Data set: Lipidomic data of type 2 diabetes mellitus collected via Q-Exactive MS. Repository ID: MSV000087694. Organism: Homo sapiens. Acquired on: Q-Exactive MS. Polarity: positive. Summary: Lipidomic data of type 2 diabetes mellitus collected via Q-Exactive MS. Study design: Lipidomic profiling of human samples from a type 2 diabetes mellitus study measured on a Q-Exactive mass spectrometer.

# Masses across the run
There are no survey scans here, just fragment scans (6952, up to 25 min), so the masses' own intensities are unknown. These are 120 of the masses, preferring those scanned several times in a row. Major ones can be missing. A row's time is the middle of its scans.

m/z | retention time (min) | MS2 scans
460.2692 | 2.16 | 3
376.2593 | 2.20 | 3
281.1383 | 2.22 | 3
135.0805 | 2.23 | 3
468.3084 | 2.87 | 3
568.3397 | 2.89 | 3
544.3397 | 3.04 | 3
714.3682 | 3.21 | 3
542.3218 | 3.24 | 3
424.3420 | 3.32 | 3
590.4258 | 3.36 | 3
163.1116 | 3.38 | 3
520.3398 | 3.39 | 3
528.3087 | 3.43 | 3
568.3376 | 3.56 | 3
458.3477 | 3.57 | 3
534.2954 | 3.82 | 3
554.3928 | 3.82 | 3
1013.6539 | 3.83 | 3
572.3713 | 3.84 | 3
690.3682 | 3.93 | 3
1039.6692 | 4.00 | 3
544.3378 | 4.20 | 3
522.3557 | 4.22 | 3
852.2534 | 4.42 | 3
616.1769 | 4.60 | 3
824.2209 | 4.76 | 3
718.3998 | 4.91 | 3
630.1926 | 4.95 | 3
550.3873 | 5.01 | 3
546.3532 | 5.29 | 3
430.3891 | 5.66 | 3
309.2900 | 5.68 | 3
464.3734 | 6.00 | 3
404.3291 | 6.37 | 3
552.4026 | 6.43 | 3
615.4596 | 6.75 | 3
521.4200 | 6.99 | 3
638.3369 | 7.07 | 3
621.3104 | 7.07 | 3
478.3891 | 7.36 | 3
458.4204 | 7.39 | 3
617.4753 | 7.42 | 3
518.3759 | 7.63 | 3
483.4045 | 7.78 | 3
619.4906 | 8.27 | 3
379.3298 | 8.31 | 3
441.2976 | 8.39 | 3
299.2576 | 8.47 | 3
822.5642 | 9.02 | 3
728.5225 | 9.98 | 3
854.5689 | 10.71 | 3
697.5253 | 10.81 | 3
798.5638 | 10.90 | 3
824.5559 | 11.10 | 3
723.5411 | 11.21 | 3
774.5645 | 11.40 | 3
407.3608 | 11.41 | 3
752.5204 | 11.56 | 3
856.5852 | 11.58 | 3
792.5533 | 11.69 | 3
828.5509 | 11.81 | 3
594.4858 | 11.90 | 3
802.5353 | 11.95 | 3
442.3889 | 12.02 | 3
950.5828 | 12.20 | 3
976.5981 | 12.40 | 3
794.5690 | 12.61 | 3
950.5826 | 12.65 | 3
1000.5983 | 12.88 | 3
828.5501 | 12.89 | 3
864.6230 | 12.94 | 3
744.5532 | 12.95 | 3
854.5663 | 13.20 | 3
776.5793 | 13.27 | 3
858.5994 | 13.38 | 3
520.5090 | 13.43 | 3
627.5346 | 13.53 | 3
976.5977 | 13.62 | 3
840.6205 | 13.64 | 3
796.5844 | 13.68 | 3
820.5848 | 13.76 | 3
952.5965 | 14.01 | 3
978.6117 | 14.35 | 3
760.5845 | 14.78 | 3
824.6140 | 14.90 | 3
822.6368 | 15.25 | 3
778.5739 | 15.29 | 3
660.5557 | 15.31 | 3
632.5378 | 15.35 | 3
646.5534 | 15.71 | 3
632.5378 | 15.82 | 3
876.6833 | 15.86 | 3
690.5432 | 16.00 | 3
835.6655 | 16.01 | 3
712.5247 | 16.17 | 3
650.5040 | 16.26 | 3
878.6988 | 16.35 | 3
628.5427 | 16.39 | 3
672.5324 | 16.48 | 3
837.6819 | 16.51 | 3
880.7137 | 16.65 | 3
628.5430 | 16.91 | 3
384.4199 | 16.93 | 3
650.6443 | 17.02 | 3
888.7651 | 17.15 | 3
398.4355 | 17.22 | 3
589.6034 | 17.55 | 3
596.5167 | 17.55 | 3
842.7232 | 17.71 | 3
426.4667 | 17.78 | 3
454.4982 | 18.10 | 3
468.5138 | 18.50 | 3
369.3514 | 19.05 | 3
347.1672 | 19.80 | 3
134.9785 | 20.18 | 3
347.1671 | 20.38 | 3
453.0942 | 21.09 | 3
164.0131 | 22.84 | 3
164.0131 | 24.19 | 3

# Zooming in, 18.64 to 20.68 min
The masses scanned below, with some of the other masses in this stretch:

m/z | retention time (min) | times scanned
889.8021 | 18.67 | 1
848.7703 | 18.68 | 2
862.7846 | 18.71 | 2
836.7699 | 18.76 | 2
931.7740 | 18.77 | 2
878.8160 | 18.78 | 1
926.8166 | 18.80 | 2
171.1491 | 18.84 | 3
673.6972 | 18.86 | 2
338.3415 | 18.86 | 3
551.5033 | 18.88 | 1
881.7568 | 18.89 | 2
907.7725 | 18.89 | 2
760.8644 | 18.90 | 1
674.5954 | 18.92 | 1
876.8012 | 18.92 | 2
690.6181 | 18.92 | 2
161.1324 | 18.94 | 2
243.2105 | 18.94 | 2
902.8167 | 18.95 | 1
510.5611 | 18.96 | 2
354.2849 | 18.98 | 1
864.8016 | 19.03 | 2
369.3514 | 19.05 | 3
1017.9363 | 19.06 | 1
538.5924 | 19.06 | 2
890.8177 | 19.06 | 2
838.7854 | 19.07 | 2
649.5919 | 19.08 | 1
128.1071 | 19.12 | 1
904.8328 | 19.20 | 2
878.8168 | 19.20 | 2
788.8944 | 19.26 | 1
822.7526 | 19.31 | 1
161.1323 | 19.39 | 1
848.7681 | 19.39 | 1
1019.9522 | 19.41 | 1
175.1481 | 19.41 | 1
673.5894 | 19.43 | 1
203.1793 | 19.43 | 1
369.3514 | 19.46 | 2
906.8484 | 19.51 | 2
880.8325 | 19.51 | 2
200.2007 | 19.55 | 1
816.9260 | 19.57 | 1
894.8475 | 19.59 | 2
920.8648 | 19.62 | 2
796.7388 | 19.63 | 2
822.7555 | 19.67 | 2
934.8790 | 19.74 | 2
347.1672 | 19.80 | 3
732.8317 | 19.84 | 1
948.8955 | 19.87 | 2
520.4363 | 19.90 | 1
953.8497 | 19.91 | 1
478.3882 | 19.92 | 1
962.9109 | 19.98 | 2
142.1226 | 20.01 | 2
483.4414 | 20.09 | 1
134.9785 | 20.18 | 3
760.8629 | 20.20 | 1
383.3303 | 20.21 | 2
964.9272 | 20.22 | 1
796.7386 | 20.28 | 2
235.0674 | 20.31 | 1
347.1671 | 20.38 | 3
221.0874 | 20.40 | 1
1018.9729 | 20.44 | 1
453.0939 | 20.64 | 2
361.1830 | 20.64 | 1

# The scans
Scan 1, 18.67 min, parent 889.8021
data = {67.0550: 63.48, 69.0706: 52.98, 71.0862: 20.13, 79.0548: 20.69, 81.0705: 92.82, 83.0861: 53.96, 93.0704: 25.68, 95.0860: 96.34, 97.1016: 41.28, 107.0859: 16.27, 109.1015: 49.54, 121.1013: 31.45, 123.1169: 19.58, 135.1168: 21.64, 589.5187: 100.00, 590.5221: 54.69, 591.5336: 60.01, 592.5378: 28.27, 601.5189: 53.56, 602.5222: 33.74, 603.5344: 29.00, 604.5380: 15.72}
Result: Composition C56H106NO6+; not identified further. Class: Glycerolipids. What was isolated is the M+1 isotope of that ion.

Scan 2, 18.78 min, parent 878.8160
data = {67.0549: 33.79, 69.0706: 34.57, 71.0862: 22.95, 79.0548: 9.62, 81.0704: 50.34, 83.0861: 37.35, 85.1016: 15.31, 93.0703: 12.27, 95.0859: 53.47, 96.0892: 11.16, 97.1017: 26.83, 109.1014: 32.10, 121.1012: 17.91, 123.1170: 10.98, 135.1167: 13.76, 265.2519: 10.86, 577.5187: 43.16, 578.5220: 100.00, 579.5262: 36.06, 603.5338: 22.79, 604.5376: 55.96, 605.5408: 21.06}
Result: Composition C55H108NO6+; not identified further. Class: Glycerolipids.
Annotated peaks: 67.0549 C5H7+; 69.0706 C5H9+; 71.0862 C5H11+; 79.0548 C6H7+; 81.0704 C6H9+; 83.0861 C6H11+; 85.1016 C6H13+; 93.0703 C7H9+; 95.0859 C7H11+; 97.1017 C7H13+; 109.1014 C8H13+; 121.1012 C9H13+; 123.1170 C9H15+; 135.1167 C10H15+

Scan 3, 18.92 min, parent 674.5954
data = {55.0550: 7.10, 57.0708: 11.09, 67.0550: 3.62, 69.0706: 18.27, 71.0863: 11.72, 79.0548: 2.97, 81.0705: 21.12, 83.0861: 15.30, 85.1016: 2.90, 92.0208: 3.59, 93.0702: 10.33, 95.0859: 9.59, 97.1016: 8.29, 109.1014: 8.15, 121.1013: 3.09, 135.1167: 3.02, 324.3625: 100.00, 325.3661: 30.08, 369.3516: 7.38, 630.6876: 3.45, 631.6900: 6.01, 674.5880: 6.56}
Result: Best ion formula, uncertain: C47H77O2+. What was isolated is the M+1 isotope of that ion.

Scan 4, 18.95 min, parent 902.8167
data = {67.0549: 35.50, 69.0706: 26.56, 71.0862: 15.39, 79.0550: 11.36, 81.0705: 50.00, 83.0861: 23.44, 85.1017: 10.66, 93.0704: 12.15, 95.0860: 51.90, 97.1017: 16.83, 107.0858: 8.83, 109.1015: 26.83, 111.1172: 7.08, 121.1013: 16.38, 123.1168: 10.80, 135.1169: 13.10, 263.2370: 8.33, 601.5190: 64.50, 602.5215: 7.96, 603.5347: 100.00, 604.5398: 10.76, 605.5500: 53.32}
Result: Level 3: TG 54:3 | C57H104O6 | [M+NH4]+.
Annotated peaks: 67.0549 C5H7+; 69.0706 C5H9+; 71.0862 C5H11+; 79.0550 C6H7+; 81.0705 C6H9+; 83.0861 C6H11+; 85.1017 C6H13+; 93.0704 C7H9+; 95.0860 C7H11+; 97.1017 C7H13+; 107.0858 C8H11+; 109.1015 C8H13+; 111.1172 C8H15+; 121.1013 C9H13+; 123.1168 C9H15+; 135.1169 C10H15+; 263.2370 C18H31O+; 601.5190 C39H69O4+; 603.5347 C39H71O4+

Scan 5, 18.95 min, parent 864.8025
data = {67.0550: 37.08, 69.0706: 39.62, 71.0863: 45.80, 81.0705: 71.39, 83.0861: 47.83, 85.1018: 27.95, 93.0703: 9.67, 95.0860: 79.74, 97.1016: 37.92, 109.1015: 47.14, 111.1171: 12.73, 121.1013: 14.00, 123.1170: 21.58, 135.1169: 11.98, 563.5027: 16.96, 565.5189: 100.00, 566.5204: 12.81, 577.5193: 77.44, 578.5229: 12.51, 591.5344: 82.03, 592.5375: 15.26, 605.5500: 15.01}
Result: Level 3: TG 51:1 | C54H102O6 | [M+NH4]+.
Annotated peaks: 67.0550 C5H7+; 69.0706 C5H9+; 71.0863 C5H11+; 81.0705 C6H9+; 83.0861 C6H11+; 85.1018 C6H13+; 93.0703 C7H9+; 95.0860 C7H11+; 97.1016 C7H13+; 109.1015 C8H13+; 111.1171 C8H15+; 121.1013 C9H13+; 123.1170 C9H15+; 135.1169 C10H15+; 565.5189 C36H69O4+; 577.5193 C37H69O4+

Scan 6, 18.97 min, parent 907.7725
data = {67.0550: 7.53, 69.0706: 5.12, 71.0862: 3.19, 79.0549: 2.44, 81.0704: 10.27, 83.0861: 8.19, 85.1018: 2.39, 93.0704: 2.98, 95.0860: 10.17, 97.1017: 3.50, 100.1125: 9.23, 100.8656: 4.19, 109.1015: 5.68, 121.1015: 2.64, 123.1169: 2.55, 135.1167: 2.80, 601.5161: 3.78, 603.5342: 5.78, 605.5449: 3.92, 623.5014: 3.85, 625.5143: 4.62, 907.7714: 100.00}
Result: Comes out with scan 4, and together they fit one molecule, C57H104O6, as [M+NH4]+ there and [M+Na]+ here. The ion is then C57H104NaO6+.
Annotated peaks: 67.0550 C5H7+; 69.0706 C5H9+; 71.0862 C5H11+; 79.0549 C6H7+; 81.0704 C6H9+; 83.0861 C6H11+; 85.1018 C6H13+; 93.0704 C7H9+; 95.0860 C7H11+; 97.1017 C7H13+; 109.1015 C8H13+; 121.1015 C9H13+; 123.1169 C9H15+; 135.1167 C10H15+; 603.5342 C37H72NaO4+; 623.5014 C39H68NaO4+; 907.7714 C57H104NaO6+ precursor

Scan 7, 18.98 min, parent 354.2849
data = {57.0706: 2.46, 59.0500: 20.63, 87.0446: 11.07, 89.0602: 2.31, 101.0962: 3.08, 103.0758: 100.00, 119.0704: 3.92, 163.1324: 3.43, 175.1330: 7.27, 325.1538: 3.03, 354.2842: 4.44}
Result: Likely formula C17H36O6 ([M+NH4]+, ion C17H40NO6+). Class: Organooxygen compounds.
Annotated peaks: 59.0500 C3H7O+; 87.0446 C4H7O2+; 103.0758 C5H11O2+; 175.1330 C9H19O3+; 354.2842 C17H40NO6+ precursor
Possible structures for C17H36O6 [M+NH4]+ (probability): CCCCOCCOCCOCOCCOCCOCCCC (0.42); none of these (0.58)

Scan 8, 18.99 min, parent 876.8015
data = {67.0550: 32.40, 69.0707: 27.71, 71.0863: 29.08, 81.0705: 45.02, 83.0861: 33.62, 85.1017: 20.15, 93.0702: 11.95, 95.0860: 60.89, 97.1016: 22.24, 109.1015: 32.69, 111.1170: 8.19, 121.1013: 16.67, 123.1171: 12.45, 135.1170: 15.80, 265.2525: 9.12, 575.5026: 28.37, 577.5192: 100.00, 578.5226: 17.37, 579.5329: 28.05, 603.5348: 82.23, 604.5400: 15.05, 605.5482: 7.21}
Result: Level 3: TG 52:2 | C55H102O6 | [M+NH4]+.
Annotated peaks: 67.0550 C5H7+; 69.0707 C5H9+; 71.0863 C5H11+; 81.0705 C6H9+; 83.0861 C6H11+; 85.1017 C6H13+; 93.0702 C7H9+; 95.0860 C7H11+; 97.1016 C7H13+; 109.1015 C8H13+; 111.1170 C8H15+; 121.1013 C9H13+; 123.1171 C9H15+; 135.1170 C10H15+; 265.2525 C18H33O+; 577.5192 C37H69O4+; 603.5348 C39H71O4+

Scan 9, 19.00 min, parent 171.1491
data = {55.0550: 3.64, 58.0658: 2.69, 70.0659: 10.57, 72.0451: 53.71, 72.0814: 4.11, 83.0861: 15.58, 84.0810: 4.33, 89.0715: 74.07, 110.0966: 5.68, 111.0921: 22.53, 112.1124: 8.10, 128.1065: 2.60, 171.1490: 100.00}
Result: Likely formula C9H18N2O ([M+H]+, ion C9H19N2O+).
Annotated peaks: 55.0550 C4H7+ (C5H12N2O lost); 70.0659 C4H8N+ (C5H11NO lost); 72.0451 C3H6NO+ (C6H13N lost); 72.0814 C4H10N+ (C5H9NO lost); 83.0861 C6H11+ (C3H8N2O lost); 84.0810 C5H10N+ (C4H9NO lost); 89.0715 C3H9N2O+ (C6H10 lost); 110.0966 C7H12N+ (C2H7NO lost); 111.0921 C6H11N2+ (C3H8O lost); 112.1124 C7H14N+ (C2H5NO lost); 171.1490 C9H19N2O+ precursor
Possible structures for C9H18N2O [M+H]+ (probability): 3-Cyclohexyl-1,1-dimethylurea, CN(C)C(=O)NC1CCCCC1 (0.28); none of these (0.72)

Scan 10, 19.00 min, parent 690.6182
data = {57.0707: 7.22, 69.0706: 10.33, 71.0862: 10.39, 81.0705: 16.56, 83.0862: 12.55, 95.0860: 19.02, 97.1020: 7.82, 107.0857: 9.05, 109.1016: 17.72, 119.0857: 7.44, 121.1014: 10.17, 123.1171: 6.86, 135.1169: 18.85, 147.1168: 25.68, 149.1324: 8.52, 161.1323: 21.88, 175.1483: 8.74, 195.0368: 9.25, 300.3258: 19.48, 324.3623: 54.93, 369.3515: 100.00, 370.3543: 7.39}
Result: Level 3: CE 20:4 | C47H76O2 | [M+NH4]+. The chain is known only by its carbons and double bonds.
Annotated peaks: 57.0707 C4H9+; 69.0706 C5H9+; 71.0862 C5H11+; 81.0705 C6H9+; 83.0862 C6H11+; 95.0860 C7H11+; 97.1020 C7H13+; 107.0857 C8H11+; 109.1016 C8H13+; 119.0857 C9H11+; 121.1014 C9H13+; 123.1171 C9H15+; 135.1169 C10H15+; 147.1168 C11H15+; 149.1324 C11H17+; 161.1323 C12H17+; 175.1483 C13H19+; 369.3515 C27H45+

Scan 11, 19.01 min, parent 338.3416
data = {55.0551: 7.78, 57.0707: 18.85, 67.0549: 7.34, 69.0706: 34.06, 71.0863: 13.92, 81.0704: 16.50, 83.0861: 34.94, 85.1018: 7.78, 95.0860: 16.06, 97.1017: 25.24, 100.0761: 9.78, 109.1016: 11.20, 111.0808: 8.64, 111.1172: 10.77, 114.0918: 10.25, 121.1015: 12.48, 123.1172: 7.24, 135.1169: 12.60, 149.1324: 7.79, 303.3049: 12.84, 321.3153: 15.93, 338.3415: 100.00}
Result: [M+H]+ of FA 22:1 amide, C22H43NO; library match, given at the level the spectrum supports. Double-bond position and branching are not determined. Belongs to fatty acid amide.
Annotated peaks: 55.0551 C4H7+; 57.0707 C4H9+; 67.0549 C5H7+; 69.0706 C5H9+; 71.0863 C5H11+; 81.0704 C6H9+; 83.0861 C6H11+; 85.1018 C6H13+; 95.0860 C7H11+; 97.1017 C7H13+; 100.0761 C5H10NO+; 109.1016 C8H13+; 111.0808 C7H11O+; 111.1172 C8H15+; 114.0918 C6H12NO+; 121.1015 C9H13+; 123.1172 C9H15+; 135.1169 C10H15+; 149.1324 C11H17+; 303.3049 C22H39+ (H2O + NH3 lost); 321.3153 C22H41O+ (NH3 lost); 338.3415 C22H44NO+ precursor

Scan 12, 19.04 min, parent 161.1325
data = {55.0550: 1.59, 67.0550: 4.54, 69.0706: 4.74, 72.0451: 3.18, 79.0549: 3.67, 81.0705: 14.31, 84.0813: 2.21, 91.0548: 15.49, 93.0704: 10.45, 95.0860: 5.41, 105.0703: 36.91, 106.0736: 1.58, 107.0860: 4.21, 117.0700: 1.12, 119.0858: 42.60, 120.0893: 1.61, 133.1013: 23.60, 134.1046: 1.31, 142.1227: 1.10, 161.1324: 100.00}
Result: Composition C12H17+; not identified further.
Annotated peaks: 67.0550 C5H7+ (C7H10 lost); 69.0706 C5H9+ (C7H8 lost); 79.0549 C6H7+ (C6H10 lost); 81.0705 C6H9+ (C6H8 lost); 91.0548 C7H7+ (C5H10 lost); 93.0704 C7H9+ (C5H8 lost); 95.0860 C7H11+ (C5H6 lost); 105.0703 C8H9+ (C4H8 lost); 107.0860 C8H11+ (C4H6 lost); 119.0858 C9H11+ (C3H6 lost); 133.1013 C10H13+ (C2H4 lost); 161.1324 C12H17+ precursor

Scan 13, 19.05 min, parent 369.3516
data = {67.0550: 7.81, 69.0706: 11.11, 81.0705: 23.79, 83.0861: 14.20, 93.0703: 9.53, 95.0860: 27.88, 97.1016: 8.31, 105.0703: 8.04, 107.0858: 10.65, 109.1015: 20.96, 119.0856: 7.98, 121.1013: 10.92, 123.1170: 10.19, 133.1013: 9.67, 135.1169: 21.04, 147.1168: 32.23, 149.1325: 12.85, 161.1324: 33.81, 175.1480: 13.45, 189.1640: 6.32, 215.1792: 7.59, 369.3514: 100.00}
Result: Composition C27H45+; not identified further. Class: Steroids and steroid derivatives. May be an in-source fragment.
Annotated peaks: 67.0550 C5H7+; 69.0706 C5H9+; 81.0705 C6H9+; 83.0861 C6H11+; 93.0703 C7H9+; 95.0860 C7H11+; 97.1016 C7H13+; 105.0703 C8H9+; 107.0858 C8H11+; 109.1015 C8H13+; 119.0856 C9H11+; 121.1013 C9H13+; 123.1170 C9H15+; 133.1013 C10H13+; 135.1169 C10H15+; 147.1168 C11H15+; 149.1325 C11H17+; 161.1324 C12H17+; 175.1480 C13H19+ (C14H26 lost); 189.1640 C14H21+ (C13H24 lost); 215.1792 C16H23+ (C11H22 lost); 369.3514 C27H45+ precursor

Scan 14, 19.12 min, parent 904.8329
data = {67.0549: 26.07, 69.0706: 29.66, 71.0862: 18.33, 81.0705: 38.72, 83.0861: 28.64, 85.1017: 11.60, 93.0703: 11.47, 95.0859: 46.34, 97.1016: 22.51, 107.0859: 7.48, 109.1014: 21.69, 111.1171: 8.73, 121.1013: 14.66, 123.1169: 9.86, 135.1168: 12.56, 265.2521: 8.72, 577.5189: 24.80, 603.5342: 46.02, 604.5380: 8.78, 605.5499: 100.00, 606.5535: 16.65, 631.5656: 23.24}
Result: Level 3: TG 54:2 | C57H106O6 | [M+NH4]+. Only the total of carbons and double bonds is known.
Annotated peaks: 67.0549 C5H7+; 69.0706 C5H9+; 71.0862 C5H11+; 81.0705 C6H9+; 83.0861 C6H11+; 85.1017 C6H13+; 93.0703 C7H9+; 95.0859 C7H11+; 97.1016 C7H13+; 107.0859 C8H11+; 109.1014 C8H13+; 111.1171 C8H15+; 121.1013 C9H13+; 123.1169 C9H15+; 135.1168 C10H15+; 577.5189 C37H69O4+

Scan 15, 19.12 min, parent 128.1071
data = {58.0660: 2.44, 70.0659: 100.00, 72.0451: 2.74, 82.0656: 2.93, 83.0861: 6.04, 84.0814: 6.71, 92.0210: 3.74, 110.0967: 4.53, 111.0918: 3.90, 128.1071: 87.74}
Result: Composition C7H14NO+; not identified further.
Annotated peaks: 70.0659 C4H8N+ (C3H6O lost); 83.0861 C6H11+ (CH3NO lost); 84.0814 C5H10N+ (C2H4O lost); 110.0967 C7H12N+ (H2O lost); 128.1071 C7H14NO+ precursor

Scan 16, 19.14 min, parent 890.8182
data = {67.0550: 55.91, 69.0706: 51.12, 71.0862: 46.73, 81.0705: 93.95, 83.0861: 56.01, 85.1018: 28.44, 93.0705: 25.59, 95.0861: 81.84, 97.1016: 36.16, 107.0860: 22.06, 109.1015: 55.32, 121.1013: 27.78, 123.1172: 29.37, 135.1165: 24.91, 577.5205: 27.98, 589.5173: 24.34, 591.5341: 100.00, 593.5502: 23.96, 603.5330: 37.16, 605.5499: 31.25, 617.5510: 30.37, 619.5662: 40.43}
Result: Level 3: TG 53:2 | C56H104O6 | [M+NH4]+. Sum composition; the individual chains are not resolved.
Annotated peaks: 67.0550 C5H7+; 69.0706 C5H9+; 71.0862 C5H11+; 81.0705 C6H9+; 83.0861 C6H11+; 85.1018 C6H13+; 93.0705 C7H9+; 95.0861 C7H11+; 97.1016 C7H13+; 107.0860 C8H11+; 109.1015 C8H13+; 121.1013 C9H13+; 123.1172 C9H15+; 135.1165 C10H15+; 577.5205 C37H69O4+; 593.5502 C38H73O4+; 617.5510 C40H73O4+; 619.5662 C40H75O4+

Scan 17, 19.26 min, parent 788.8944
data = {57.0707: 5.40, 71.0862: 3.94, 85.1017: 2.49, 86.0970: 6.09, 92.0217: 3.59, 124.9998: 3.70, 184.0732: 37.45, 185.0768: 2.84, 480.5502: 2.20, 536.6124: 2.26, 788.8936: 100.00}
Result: By mass alone: 86.0970 C5H12N+, 85.1017 C6H13+, 71.0862 C5H11+. No confident formula. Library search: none.

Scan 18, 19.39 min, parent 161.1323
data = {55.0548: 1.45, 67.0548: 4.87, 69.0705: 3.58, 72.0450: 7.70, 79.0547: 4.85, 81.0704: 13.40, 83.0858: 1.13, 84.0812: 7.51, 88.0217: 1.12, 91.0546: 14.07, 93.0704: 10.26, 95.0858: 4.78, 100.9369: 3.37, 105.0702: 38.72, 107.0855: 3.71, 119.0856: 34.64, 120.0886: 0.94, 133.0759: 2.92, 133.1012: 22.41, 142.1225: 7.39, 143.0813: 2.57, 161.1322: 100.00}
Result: Losses from the precursor: C2H4 to 133.1012, C3H6 to 119.0856, C4H8 to 105.0702, C5H8 to 93.0704. By mass alone: 133.1012 C10H13+, 119.0856 C9H11+, 107.0855 C8H11+, 105.0702 C8H9+, 95.0858 C7H11+, 93.0704 C7H9+, 91.0546 C7H7+, 81.0704 C6H9+, 79.0547 C6H7+, 69.0705 C5H9+, 67.0548 C5H7+. No confident formula. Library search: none.

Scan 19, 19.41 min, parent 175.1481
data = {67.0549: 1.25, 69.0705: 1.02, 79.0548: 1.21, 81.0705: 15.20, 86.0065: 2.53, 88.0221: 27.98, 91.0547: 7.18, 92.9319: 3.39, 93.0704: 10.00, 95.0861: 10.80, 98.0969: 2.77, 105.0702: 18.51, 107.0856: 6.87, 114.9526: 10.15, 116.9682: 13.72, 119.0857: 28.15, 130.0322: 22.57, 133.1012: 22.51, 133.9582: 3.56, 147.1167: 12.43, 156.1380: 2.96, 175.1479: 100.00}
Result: Best ion formula, uncertain: C13H19+.
Annotated peaks: 67.0549 C5H7+ (C8H12 lost); 79.0548 C6H7+ (C7H12 lost); 81.0705 C6H9+ (C7H10 lost); 91.0547 C7H7+ (C6H12 lost); 93.0704 C7H9+ (C6H10 lost); 95.0861 C7H11+ (C6H8 lost); 105.0702 C8H9+ (C5H10 lost); 107.0856 C8H11+ (C5H8 lost); 119.0857 C9H11+ (C4H8 lost); 133.1012 C10H13+ (C3H6 lost); 147.1167 C11H15+ (C2H4 lost); 175.1479 C13H19+ precursor

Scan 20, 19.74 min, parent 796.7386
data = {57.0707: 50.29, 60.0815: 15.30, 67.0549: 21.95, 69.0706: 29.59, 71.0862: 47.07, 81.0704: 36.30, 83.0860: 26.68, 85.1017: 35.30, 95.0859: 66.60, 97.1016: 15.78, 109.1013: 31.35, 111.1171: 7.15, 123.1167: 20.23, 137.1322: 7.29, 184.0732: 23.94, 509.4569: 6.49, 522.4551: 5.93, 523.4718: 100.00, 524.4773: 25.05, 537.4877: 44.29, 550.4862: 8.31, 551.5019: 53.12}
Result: Composition C49H98NO6+; not identified further. Class: Glycerolipids.
Annotated peaks: 57.0707 C4H9+; 67.0549 C5H7+; 69.0706 C5H9+; 71.0862 C5H11+; 81.0704 C6H9+; 83.0860 C6H11+; 85.1017 C6H13+; 95.0859 C7H11+; 97.1016 C7H13+; 109.1013 C8H13+; 111.1171 C8H15+; 123.1167 C9H15+; 137.1322 C10H17+; 509.4569 C32H61O4+; 537.4877 C34H65O4+

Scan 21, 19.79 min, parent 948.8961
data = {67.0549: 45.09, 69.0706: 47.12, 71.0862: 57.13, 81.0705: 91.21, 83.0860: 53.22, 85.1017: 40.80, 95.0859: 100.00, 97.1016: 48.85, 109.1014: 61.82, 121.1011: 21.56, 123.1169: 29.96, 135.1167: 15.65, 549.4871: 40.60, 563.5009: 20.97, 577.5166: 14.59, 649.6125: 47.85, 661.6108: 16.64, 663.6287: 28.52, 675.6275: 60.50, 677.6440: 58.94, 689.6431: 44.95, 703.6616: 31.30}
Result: triacylglycerol; TG 57:1; C60H114O6; [M+NH4]+. Only the total of carbons and double bonds is known.
Annotated peaks: 67.0549 C5H7+; 69.0706 C5H9+; 71.0862 C5H11+; 81.0705 C6H9+; 83.0860 C6H11+; 85.1017 C6H13+; 95.0859 C7H11+; 97.1016 C7H13+; 109.1014 C8H13+; 121.1011 C9H13+; 123.1169 C9H15+; 135.1167 C10H15+; 663.6287 C43H83O4+; 677.6440 C44H85O4+; 703.6616 C46H87O4+

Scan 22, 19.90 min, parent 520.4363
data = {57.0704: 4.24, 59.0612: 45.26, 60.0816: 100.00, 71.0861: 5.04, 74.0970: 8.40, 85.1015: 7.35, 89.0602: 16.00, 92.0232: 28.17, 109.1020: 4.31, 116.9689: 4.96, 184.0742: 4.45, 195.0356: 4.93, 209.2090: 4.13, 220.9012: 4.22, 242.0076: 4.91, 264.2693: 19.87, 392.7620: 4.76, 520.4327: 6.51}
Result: By mass alone: 89.0602 C4H9O2+, 85.1015 C6H13+, 74.0970 C4H12N+, 71.0861 C5H11+. No confident formula. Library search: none.

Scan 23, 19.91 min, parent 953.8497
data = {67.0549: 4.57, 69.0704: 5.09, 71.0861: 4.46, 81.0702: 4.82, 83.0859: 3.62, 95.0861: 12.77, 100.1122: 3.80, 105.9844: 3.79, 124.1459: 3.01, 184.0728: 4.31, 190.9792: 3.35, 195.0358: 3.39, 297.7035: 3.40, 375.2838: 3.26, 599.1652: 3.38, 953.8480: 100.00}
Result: Appears at about the same time as scan 21, and the two masses fit one molecule, C60H114O6, as [M+NH4]+ there and [M+Na]+ here. Going by this scan only: By mass alone: 100.1122 C6H14N+, 95.0861 C7H11+, 83.0859 C6H11+, 81.0702 C6H9+, 71.0861 C5H11+, 69.0704 C5H9+, 67.0549 C5H7+. No confident formula. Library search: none.

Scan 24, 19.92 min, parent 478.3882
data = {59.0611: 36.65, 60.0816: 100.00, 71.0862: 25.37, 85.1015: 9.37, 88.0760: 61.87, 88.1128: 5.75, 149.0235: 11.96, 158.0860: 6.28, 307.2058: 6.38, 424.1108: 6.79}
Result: Best ion formula, uncertain: C29H52NO4+.
Annotated peaks: 71.0862 C5H11+; 85.1015 C6H13+; 149.0235 C8H5O3+

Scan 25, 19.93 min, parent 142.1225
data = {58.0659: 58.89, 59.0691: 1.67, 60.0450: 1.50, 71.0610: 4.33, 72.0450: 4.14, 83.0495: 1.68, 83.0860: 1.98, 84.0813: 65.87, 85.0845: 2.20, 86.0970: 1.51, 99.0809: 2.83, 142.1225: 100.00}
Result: Likely formula C8H15NO ([M+H]+, ion C8H16NO+).
Annotated peaks: 58.0659 C3H8N+ (C5H8O lost); 72.0450 C3H6NO+ (C5H10 lost); 84.0813 C5H10N+ (C3H6O lost); 99.0809 C6H11O+ (C2H5N lost); 142.1225 C8H16NO+ precursor

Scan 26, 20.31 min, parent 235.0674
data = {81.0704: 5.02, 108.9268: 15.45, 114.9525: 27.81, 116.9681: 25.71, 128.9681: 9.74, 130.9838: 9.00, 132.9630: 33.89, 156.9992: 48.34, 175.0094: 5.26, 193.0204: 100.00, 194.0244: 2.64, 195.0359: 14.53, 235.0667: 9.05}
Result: Losses from the precursor: C3H6 to 193.0204. No confident formula. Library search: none.

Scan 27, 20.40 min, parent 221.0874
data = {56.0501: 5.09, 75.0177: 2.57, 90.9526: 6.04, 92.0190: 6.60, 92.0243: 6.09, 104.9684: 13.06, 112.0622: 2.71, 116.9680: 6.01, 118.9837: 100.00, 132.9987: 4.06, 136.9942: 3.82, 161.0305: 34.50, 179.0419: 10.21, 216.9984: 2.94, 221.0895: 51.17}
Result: Losses from the precursor: C3H6 to 179.0419. By mass alone: 92.0243 C4H2N3+, 56.0501 C3H6N+. No confident formula. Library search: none.

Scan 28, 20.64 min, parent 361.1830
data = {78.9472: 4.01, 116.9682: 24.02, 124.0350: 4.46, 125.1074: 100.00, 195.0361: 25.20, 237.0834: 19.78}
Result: By mass alone: 125.1074 C7H13N2+. Ranked ion formulas (unconfirmed): C13H25N6O6+ 0.18. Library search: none.

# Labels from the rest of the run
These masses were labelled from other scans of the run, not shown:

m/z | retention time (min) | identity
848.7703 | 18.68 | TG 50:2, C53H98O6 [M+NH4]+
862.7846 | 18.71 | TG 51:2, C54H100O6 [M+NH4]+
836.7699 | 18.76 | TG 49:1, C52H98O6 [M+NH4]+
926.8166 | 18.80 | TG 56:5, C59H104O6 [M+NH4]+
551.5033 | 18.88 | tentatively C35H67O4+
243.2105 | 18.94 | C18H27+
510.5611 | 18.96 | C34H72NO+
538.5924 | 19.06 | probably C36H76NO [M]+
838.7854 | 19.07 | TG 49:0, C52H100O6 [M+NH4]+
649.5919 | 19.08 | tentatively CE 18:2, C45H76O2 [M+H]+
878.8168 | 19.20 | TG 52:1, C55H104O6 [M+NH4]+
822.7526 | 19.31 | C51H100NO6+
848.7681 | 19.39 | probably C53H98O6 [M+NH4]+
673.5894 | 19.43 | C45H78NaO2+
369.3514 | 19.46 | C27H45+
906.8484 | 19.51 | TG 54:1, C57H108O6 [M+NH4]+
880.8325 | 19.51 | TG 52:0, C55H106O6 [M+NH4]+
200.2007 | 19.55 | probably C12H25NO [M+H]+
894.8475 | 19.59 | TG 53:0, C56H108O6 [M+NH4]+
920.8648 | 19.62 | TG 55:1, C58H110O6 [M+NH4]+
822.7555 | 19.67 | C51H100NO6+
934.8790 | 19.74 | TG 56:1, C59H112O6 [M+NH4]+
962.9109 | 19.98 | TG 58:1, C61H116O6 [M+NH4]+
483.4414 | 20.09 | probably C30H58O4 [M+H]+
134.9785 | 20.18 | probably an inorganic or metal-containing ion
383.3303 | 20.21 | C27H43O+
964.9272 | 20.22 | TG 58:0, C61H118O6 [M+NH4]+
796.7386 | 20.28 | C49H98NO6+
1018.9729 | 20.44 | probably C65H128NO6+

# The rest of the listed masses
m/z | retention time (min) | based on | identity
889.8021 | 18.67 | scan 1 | perhaps an isotope peak of C56H106NO6+
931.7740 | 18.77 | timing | probably [M+Na]+ of the molecule that gives 926.8166 (TG 56:5)
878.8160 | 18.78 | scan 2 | C55H108NO6+
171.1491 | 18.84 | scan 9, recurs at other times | probably C9H18N2O [M+H]+ (perhaps background, or a peak's tail)
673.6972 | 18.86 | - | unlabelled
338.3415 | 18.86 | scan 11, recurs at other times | putatively FA 22:1 amide, C22H43NO [M+H]+, usually a lab contaminant (perhaps background, or a peak's tail)
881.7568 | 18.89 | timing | probably [M+Na]+ of the molecule that gives 876.8012 (TG 52:2)
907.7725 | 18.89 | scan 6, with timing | probably [M+Na]+ of the molecule that gives 902.8167 (TG 54:3)
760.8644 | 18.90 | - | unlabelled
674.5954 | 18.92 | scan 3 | perhaps an isotope peak of C47H77O2+
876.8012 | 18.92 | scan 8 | TG 52:2, C55H102O6 [M+NH4]+
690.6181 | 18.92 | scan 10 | CE 20:4, C47H76O2 [M+NH4]+
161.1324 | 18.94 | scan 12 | C12H17+
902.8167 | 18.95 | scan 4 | TG 54:3, C57H104O6 [M+NH4]+
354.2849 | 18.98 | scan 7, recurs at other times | probably C17H36O6 [M+NH4]+ (perhaps background, or a peak's tail)
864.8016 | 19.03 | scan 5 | TG 51:1, C54H102O6 [M+NH4]+
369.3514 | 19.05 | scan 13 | C27H45+
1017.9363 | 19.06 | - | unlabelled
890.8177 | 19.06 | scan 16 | TG 53:2, C56H104O6 [M+NH4]+
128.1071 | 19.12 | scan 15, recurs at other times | C7H14NO+ (perhaps background, or a peak's tail)
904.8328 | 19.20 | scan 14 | TG 54:2, C57H106O6 [M+NH4]+
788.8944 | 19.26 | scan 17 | unlabelled
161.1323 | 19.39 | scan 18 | unlabelled
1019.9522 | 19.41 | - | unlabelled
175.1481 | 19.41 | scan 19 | tentatively C13H19+
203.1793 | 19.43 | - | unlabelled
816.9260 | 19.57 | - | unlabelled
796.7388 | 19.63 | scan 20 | C49H98NO6+
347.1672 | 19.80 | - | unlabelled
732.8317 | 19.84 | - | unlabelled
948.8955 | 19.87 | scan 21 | TG 57:1, C60H114O6 [M+NH4]+
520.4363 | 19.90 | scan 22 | unlabelled
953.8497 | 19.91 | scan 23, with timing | probably [M+Na]+ of the molecule that gives 948.8955 (TG 57:1)
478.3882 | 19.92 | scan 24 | tentatively C29H52NO4+
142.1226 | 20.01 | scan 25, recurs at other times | probably C8H15NO [M+H]+ (perhaps background, or a peak's tail)
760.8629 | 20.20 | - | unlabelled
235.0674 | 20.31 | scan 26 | unlabelled
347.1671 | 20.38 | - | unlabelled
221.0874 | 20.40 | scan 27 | unlabelled
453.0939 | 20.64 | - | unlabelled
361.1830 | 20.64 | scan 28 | unlabelled

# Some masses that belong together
- At 18.80 min, 2 masses probably come from one molecule, TG 56:5 (C59H104O6): 926.8166 [M+NH4]+ and 931.7740 [M+Na]+.
- At 18.92 min, 2 masses probably come from one molecule, TG 52:2 (C55H102O6): 876.8012 [M+NH4]+ and 881.7568 [M+Na]+.
- At 18.95 min, 2 masses probably come from one molecule, TG 54:3 (C57H104O6): 902.8167 [M+NH4]+ and 907.7725 [M+Na]+.
- At 19.87 min, 2 masses probably come from one molecule, TG 57:1 (C60H114O6): 948.8955 [M+NH4]+ and 953.8497 [M+Na]+.